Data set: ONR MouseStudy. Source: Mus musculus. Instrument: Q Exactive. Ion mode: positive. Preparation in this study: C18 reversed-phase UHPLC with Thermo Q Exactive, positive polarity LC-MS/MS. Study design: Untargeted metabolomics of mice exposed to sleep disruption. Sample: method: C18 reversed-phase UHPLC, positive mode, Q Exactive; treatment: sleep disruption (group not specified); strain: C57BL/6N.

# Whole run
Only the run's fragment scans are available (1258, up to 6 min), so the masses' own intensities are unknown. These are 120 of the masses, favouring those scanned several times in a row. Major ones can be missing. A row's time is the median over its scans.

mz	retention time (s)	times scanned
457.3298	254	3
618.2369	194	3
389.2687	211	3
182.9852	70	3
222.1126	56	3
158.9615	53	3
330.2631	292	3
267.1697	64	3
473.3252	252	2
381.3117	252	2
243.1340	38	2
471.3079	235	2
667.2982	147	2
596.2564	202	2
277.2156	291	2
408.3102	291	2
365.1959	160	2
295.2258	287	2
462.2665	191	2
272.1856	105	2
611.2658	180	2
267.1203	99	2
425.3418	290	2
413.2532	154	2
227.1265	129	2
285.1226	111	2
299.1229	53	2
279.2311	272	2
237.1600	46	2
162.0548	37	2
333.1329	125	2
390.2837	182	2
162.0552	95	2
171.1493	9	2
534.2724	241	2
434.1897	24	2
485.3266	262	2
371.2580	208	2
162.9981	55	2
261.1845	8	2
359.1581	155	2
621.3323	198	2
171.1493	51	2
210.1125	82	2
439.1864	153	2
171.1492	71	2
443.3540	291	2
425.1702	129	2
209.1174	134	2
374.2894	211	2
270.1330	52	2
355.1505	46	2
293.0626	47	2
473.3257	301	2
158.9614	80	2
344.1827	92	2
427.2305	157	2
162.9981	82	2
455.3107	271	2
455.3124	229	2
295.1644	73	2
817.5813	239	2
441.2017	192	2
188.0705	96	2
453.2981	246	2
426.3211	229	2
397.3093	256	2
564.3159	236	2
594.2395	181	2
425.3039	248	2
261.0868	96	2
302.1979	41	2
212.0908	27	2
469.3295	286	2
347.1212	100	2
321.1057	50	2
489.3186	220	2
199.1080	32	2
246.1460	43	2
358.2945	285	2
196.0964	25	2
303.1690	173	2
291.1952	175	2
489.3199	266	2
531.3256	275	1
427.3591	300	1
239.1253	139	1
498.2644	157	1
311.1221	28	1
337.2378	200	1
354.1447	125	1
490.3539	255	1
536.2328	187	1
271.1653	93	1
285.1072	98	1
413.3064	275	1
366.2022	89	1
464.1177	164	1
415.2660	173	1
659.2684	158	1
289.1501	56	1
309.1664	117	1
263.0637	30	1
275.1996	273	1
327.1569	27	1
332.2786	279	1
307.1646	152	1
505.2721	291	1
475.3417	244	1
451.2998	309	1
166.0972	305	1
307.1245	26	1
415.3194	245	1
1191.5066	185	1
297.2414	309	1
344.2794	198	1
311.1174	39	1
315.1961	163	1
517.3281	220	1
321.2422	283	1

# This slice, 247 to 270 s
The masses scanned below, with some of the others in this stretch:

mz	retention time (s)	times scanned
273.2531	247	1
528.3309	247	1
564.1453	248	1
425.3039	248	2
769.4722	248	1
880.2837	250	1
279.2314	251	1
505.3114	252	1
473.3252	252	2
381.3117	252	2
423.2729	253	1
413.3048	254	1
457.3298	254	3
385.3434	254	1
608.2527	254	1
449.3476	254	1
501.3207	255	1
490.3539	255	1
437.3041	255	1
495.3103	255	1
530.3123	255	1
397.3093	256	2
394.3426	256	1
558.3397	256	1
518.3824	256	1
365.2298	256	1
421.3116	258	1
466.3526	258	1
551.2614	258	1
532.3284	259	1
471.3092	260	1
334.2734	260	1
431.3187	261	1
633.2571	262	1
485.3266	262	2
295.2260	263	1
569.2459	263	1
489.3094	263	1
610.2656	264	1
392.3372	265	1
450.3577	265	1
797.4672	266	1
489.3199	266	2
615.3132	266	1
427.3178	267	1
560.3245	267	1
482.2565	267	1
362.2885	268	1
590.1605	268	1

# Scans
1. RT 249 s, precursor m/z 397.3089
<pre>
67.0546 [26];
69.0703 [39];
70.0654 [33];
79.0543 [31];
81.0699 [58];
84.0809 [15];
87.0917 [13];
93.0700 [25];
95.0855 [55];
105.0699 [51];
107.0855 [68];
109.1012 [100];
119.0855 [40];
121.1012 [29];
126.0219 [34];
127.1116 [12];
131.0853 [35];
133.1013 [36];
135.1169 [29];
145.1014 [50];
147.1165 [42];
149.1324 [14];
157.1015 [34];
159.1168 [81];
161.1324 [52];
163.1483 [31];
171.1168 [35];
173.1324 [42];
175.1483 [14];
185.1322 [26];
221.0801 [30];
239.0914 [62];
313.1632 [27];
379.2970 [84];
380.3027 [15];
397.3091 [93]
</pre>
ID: Low-mass fragments fit 159.1168 C12H15+, 109.1012 C8H13+, 107.0855 C8H11+, 95.0855 C7H11+, 81.0699 C6H9+.

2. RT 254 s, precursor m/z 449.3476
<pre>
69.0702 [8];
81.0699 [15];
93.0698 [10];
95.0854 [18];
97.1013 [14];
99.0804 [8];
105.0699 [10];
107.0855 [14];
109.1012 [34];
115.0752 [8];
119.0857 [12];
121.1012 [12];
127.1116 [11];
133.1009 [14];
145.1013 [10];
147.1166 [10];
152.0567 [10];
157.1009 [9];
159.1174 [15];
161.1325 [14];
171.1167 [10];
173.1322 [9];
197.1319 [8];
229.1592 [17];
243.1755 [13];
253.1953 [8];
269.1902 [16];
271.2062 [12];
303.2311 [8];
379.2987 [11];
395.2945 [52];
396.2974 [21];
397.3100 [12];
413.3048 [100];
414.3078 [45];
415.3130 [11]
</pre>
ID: Low-mass fragments fit 159.1174 C12H15+, 109.1012 C8H13+, 107.0855 C8H11+, 95.0854 C7H11+, 81.0699 C6H9+.

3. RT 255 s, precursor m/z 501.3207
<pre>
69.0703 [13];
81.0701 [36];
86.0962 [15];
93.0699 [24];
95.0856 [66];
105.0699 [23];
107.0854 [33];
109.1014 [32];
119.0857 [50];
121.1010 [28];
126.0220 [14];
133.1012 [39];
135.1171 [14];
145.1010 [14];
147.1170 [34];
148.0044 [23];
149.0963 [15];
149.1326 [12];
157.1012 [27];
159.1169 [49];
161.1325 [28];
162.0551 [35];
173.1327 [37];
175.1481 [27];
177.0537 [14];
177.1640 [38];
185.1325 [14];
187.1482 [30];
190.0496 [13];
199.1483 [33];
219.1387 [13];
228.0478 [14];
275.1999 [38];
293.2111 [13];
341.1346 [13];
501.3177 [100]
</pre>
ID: Precursor ion composition C30H45O6+; no structure assigned.

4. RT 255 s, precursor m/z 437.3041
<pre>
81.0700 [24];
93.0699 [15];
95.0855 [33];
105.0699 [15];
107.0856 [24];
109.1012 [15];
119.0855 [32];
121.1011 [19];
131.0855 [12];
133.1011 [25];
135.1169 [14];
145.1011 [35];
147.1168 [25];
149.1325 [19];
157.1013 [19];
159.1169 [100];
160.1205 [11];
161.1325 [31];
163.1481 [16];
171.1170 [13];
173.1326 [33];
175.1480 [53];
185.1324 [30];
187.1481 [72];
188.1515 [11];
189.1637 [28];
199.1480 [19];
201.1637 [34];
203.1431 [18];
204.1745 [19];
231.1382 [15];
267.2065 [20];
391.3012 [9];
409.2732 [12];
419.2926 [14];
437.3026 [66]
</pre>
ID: Composition C29H41O3+; not identified further. (p = 1.00)

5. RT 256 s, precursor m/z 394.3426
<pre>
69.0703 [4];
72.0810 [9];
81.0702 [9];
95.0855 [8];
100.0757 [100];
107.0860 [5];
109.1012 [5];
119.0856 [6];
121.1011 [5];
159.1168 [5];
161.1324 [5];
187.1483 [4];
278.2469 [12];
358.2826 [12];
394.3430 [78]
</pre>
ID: C23H44N3O2+; most likely C23H43N3O2 as [M+H]+. No structure assigned. (p = 0.89).
Structure candidates for C23H43N3O2 [M+H]+, most likely first: CCCCCC=CCC=CCCCC(=O)NCCCCNCCCNC(C)=O (in silico) (0.15); none of these (0.85)

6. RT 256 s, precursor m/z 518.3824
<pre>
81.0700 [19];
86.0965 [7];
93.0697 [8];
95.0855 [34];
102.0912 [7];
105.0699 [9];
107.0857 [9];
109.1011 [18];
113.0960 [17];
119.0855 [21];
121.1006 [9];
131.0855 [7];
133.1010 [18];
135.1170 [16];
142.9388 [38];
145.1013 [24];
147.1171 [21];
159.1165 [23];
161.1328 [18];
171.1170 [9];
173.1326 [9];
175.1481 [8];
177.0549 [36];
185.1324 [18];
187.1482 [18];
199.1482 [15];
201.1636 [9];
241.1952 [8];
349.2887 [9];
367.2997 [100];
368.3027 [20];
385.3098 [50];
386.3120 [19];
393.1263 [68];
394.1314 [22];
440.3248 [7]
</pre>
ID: Low-mass fragments fit 159.1165 C12H15+, 147.1171 C11H15+, 145.1013 C11H13+, 119.0855 C9H11+, 95.0855 C7H11+.

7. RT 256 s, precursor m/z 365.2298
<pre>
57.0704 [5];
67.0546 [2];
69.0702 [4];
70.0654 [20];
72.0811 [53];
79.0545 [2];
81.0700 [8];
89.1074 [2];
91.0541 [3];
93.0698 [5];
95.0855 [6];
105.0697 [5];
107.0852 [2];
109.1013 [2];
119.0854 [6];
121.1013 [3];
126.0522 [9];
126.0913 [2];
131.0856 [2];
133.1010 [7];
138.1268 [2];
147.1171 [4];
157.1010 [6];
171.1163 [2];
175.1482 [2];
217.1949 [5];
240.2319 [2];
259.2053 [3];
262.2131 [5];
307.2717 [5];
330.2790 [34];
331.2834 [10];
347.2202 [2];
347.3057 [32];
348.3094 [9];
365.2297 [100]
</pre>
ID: Low-mass fragments fit 133.1010 C10H13+, 95.0855 C7H11+, 81.0700 C6H9+, 72.0811 C4H10N+, 70.0654 C4H8N+. Often a marker: 70.0654 (proline immonium); isomers are possible.

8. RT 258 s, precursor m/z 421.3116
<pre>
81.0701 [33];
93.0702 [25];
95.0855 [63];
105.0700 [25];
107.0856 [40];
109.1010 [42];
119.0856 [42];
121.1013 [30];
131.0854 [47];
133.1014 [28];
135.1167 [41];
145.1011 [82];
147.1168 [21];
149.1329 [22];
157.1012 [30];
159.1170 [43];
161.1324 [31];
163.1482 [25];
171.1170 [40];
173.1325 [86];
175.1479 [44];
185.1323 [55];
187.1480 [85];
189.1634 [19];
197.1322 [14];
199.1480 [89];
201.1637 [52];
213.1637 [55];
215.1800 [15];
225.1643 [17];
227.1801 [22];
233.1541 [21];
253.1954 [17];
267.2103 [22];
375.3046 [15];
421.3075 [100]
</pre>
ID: Composition C29H41O2+; not identified further. (p = 1.00)

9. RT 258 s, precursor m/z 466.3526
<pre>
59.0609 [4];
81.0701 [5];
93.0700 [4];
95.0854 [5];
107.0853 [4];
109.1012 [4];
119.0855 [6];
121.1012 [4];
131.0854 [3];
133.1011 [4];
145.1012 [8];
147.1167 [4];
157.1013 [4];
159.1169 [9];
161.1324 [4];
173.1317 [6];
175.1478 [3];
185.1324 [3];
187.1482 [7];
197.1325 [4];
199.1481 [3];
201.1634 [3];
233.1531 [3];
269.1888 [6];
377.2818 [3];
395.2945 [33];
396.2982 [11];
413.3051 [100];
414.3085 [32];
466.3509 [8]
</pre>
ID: C27H48NO5+; most likely C27H44O5 as [M+NH4]+. No structure assigned. (p = 0.93). Class: Steroids and steroid derivatives.
Structure candidates for C27H44O5 [M+NH4]+, most likely first: CC(=CCCC(C)C1CCC2C3C(O)CC4CC(O)CCC4(C)C3CC(O)C12C)C(=O)O (0.21); C=CCC1C(O)C2C(CC(O)C3(C)C(C(C)CCC(=O)O)CCC23)C2(C)CCC(O)CC12 (0.07); none of these (0.72)

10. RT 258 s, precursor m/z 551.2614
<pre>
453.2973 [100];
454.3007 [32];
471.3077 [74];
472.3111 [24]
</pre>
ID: C27H44NaO8S+; most likely C27H44O8S as [M+Na]+. No structure assigned. (p = 0.92)

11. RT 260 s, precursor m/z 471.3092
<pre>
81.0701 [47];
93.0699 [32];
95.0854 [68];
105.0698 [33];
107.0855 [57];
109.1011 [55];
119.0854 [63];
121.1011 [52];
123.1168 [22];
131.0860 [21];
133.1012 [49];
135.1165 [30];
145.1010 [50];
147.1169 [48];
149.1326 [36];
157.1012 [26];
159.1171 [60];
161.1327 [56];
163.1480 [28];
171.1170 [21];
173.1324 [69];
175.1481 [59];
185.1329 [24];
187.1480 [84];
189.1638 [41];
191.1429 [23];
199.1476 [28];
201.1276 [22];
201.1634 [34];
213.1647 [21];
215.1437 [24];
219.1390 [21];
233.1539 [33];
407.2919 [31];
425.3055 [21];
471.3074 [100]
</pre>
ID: Appears at about the same time as scan 9, and together they fit one molecule, C27H44O5, as [M+NH4]+ there and [M+Na]+ here. That would make the ion C27H44NaO5+.

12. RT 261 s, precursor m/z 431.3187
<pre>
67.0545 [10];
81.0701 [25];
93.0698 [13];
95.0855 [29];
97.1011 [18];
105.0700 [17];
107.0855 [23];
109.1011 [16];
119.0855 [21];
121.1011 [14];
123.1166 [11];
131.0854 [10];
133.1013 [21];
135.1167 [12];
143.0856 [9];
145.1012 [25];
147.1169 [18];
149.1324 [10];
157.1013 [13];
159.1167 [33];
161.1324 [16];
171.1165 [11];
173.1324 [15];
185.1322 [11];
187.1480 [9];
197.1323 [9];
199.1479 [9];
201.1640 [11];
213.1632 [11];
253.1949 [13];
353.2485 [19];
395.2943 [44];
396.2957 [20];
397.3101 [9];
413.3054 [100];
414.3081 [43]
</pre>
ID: Comes out with scan 9, and the two masses fit one molecule, C27H44O5, as [M+NH4]+ there and [M+H-H2O]+ here. Without that clue: [M+H-2H2O]+ of C27H46O6; probably CC(CCCC(CO)C(=O)O)C1CCC2C3C(O)CC4CC(O)CCC4(C)C3CC(O)C12C or a near isomer. (p = 0.88). Class: Steroids and steroid derivatives.
Structure candidates for C27H46O6 [M+H-2H2O]+, most likely first: CC(CCCC(CO)C(=O)O)C1CCC2C3C(O)CC4CC(O)CCC4(C)C3CC(O)C12C (0.31); CC(CCC(O)C(C)C(=O)O)C1CCC2C3C(O)CC4CC(O)CCC4(C)C3CC(O)C12C (0.07); CC(CC(O)CC(C)C1CCC2C3C(O)CC4CC(O)CCC4(C)C3CC(O)C12C)C(=O)O (0.04); none of these (0.58)

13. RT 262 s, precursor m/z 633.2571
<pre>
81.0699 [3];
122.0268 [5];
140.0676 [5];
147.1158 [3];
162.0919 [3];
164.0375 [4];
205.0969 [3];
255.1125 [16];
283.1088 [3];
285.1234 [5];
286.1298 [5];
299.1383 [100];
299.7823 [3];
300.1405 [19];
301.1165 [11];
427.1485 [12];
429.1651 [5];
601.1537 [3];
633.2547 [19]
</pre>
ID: Best ion formula, uncertain: C33H37N4O9+. (p = 0.53)

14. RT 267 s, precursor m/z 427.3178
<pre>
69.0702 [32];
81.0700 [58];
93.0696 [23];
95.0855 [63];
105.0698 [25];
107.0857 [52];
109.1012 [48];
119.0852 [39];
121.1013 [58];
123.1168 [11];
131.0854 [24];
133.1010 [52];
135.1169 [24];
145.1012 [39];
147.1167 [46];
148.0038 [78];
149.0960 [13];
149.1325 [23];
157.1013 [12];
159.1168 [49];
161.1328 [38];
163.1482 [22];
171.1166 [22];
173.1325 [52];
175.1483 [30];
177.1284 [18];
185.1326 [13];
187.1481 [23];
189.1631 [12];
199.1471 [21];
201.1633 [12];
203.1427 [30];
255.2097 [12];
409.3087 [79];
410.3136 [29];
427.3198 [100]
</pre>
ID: Losses from the precursor: H2O to 409.3087. Low-mass fragments fit 173.1325 C13H17+, 133.1010 C10H13+, 107.0857 C8H11+, 95.0855 C7H11+, 81.0700 C6H9+.

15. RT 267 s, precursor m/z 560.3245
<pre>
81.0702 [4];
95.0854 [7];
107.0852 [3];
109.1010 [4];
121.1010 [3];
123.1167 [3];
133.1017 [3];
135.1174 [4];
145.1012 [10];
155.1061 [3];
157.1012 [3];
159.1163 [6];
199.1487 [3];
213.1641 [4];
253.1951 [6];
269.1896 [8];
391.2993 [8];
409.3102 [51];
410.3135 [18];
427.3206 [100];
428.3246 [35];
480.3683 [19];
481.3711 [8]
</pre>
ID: Losses from the precursor: SO3 to 480.3683. Best ion formula, uncertain: C28H50NO8S+.

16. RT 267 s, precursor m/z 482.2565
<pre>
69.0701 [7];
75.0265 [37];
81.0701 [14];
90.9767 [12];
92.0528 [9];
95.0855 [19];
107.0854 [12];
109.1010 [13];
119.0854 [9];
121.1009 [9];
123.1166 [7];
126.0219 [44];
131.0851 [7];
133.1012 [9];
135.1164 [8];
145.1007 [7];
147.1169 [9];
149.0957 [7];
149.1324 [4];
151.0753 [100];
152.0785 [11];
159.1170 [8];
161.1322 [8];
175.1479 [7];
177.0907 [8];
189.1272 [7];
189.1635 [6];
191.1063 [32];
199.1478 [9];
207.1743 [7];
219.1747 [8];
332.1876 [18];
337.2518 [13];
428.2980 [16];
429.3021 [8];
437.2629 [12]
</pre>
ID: C25H40NO6S+; most likely C25H39NO6S as [M+H]+. No structure assigned. (p = 0.78).
Structure candidates for C25H39NO6S [M+H]+, most likely first: CC(=CCCC1(C)CCc2cc(O)c(C)c(C)c2O1)CCCC(C)C(=O)NCCS(=O)(=O)O (in silico) (0.15); none of these (0.85)

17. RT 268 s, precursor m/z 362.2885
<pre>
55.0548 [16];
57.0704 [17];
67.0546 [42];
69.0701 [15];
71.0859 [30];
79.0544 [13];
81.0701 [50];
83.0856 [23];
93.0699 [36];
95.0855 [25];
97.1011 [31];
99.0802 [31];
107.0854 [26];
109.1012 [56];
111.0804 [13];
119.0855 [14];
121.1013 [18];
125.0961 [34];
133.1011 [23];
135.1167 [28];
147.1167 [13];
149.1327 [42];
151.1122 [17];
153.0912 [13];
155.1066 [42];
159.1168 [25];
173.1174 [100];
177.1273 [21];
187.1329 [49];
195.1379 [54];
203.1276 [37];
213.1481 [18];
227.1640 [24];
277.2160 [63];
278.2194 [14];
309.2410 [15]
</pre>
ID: C19H40NO5+; most likely C19H36O5 as [M+NH4]+. No structure assigned. (p = 0.98) Class: Fatty Acyls.

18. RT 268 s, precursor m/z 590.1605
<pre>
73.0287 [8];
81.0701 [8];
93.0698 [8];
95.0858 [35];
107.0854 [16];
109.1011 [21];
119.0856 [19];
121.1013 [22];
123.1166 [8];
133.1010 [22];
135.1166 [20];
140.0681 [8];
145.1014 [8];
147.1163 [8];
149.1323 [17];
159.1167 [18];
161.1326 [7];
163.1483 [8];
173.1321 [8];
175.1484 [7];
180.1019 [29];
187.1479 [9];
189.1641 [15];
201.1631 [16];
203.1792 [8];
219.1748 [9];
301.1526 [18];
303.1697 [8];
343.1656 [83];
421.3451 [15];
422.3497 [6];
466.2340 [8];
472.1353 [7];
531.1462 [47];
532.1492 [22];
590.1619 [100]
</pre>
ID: Low-mass fragments fit 135.1166 C10H15+, 133.1010 C10H13+, 119.0856 C9H11+, 109.1011 C8H13+, 95.0858 C7H11+.

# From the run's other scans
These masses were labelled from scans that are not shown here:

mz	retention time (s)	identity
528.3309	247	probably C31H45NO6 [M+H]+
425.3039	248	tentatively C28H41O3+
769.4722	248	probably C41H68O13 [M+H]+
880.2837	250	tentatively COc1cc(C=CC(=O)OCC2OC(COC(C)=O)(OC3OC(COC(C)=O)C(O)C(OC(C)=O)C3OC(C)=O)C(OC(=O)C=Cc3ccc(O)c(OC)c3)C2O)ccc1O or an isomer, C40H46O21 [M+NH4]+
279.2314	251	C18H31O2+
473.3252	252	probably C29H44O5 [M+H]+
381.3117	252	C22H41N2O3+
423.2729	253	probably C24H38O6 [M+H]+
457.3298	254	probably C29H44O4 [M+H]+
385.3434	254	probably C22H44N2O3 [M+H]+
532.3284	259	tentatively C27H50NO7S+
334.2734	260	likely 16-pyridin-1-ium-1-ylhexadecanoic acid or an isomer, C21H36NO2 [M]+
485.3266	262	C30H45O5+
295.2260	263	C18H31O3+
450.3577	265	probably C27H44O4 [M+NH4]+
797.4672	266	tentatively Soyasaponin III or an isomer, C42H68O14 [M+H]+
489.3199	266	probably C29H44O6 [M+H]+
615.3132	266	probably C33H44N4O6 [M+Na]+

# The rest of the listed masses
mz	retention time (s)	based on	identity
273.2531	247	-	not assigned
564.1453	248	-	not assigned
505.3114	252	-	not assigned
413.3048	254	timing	probably [M+H-2H2O]+ of the molecule that gives 466.3526 (C27H44O5)
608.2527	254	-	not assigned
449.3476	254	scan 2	not assigned
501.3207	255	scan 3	C30H45O6+
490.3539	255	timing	probably [M+NH4]+ of the molecule that gives 473.3252 (C29H44O5)
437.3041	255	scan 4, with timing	probably [M+H-2H2O]+ of the molecule that gives 473.3252 (C29H44O5)
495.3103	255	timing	probably [M+Na]+ of the molecule that gives 473.3252 (C29H44O5)
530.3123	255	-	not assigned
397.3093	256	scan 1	not assigned
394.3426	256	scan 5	probably C23H43N3O2 [M+H]+
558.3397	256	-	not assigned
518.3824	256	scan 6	not assigned
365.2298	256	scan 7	not assigned
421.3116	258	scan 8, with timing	probably [M+H-2H2O]+ of the molecule that gives 457.3298 (C29H44O4)
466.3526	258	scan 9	probably C27H44O5 [M+NH4]+
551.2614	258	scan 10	probably C27H44O8S [M+Na]+
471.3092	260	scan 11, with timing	probably [M+Na]+ of the molecule that gives 466.3526 (C27H44O5)
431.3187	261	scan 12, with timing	likely CC(CCCC(CO)C(=O)O)C1CCC2C3C(O)CC4CC(O)CCC4(C)C3CC(O)C12C or an isomer, C27H46O6 [M+H-2H2O]+, though it may just be [M+H-H2O]+ of the molecule that gives 466.3526 (C27H44O5)
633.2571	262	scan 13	tentatively C33H37N4O9+
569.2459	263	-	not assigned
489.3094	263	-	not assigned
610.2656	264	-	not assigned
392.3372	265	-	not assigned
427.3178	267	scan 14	not assigned
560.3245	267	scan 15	tentatively C28H50NO8S+
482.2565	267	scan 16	probably C25H39NO6S [M+H]+
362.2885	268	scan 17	probably C19H36O5 [M+NH4]+
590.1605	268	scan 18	not assigned

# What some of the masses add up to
- At 252 s, 4 masses probably come from one molecule, C29H44O5: 473.3252 [M+H]+, 495.3103 [M+Na]+, 490.3539 [M+NH4]+ and 437.3041 [M+H-2H2O]+.
- At 254 s, 2 masses probably come from one molecule, C29H44O4: 457.3298 [M+H]+ and 421.3116 [M+H-2H2O]+.
- At 258 s, 3 masses probably come from one molecule, C27H44O5: 466.3526 [M+NH4]+, 471.3092 [M+Na]+ and 413.3048 [M+H-2H2O]+.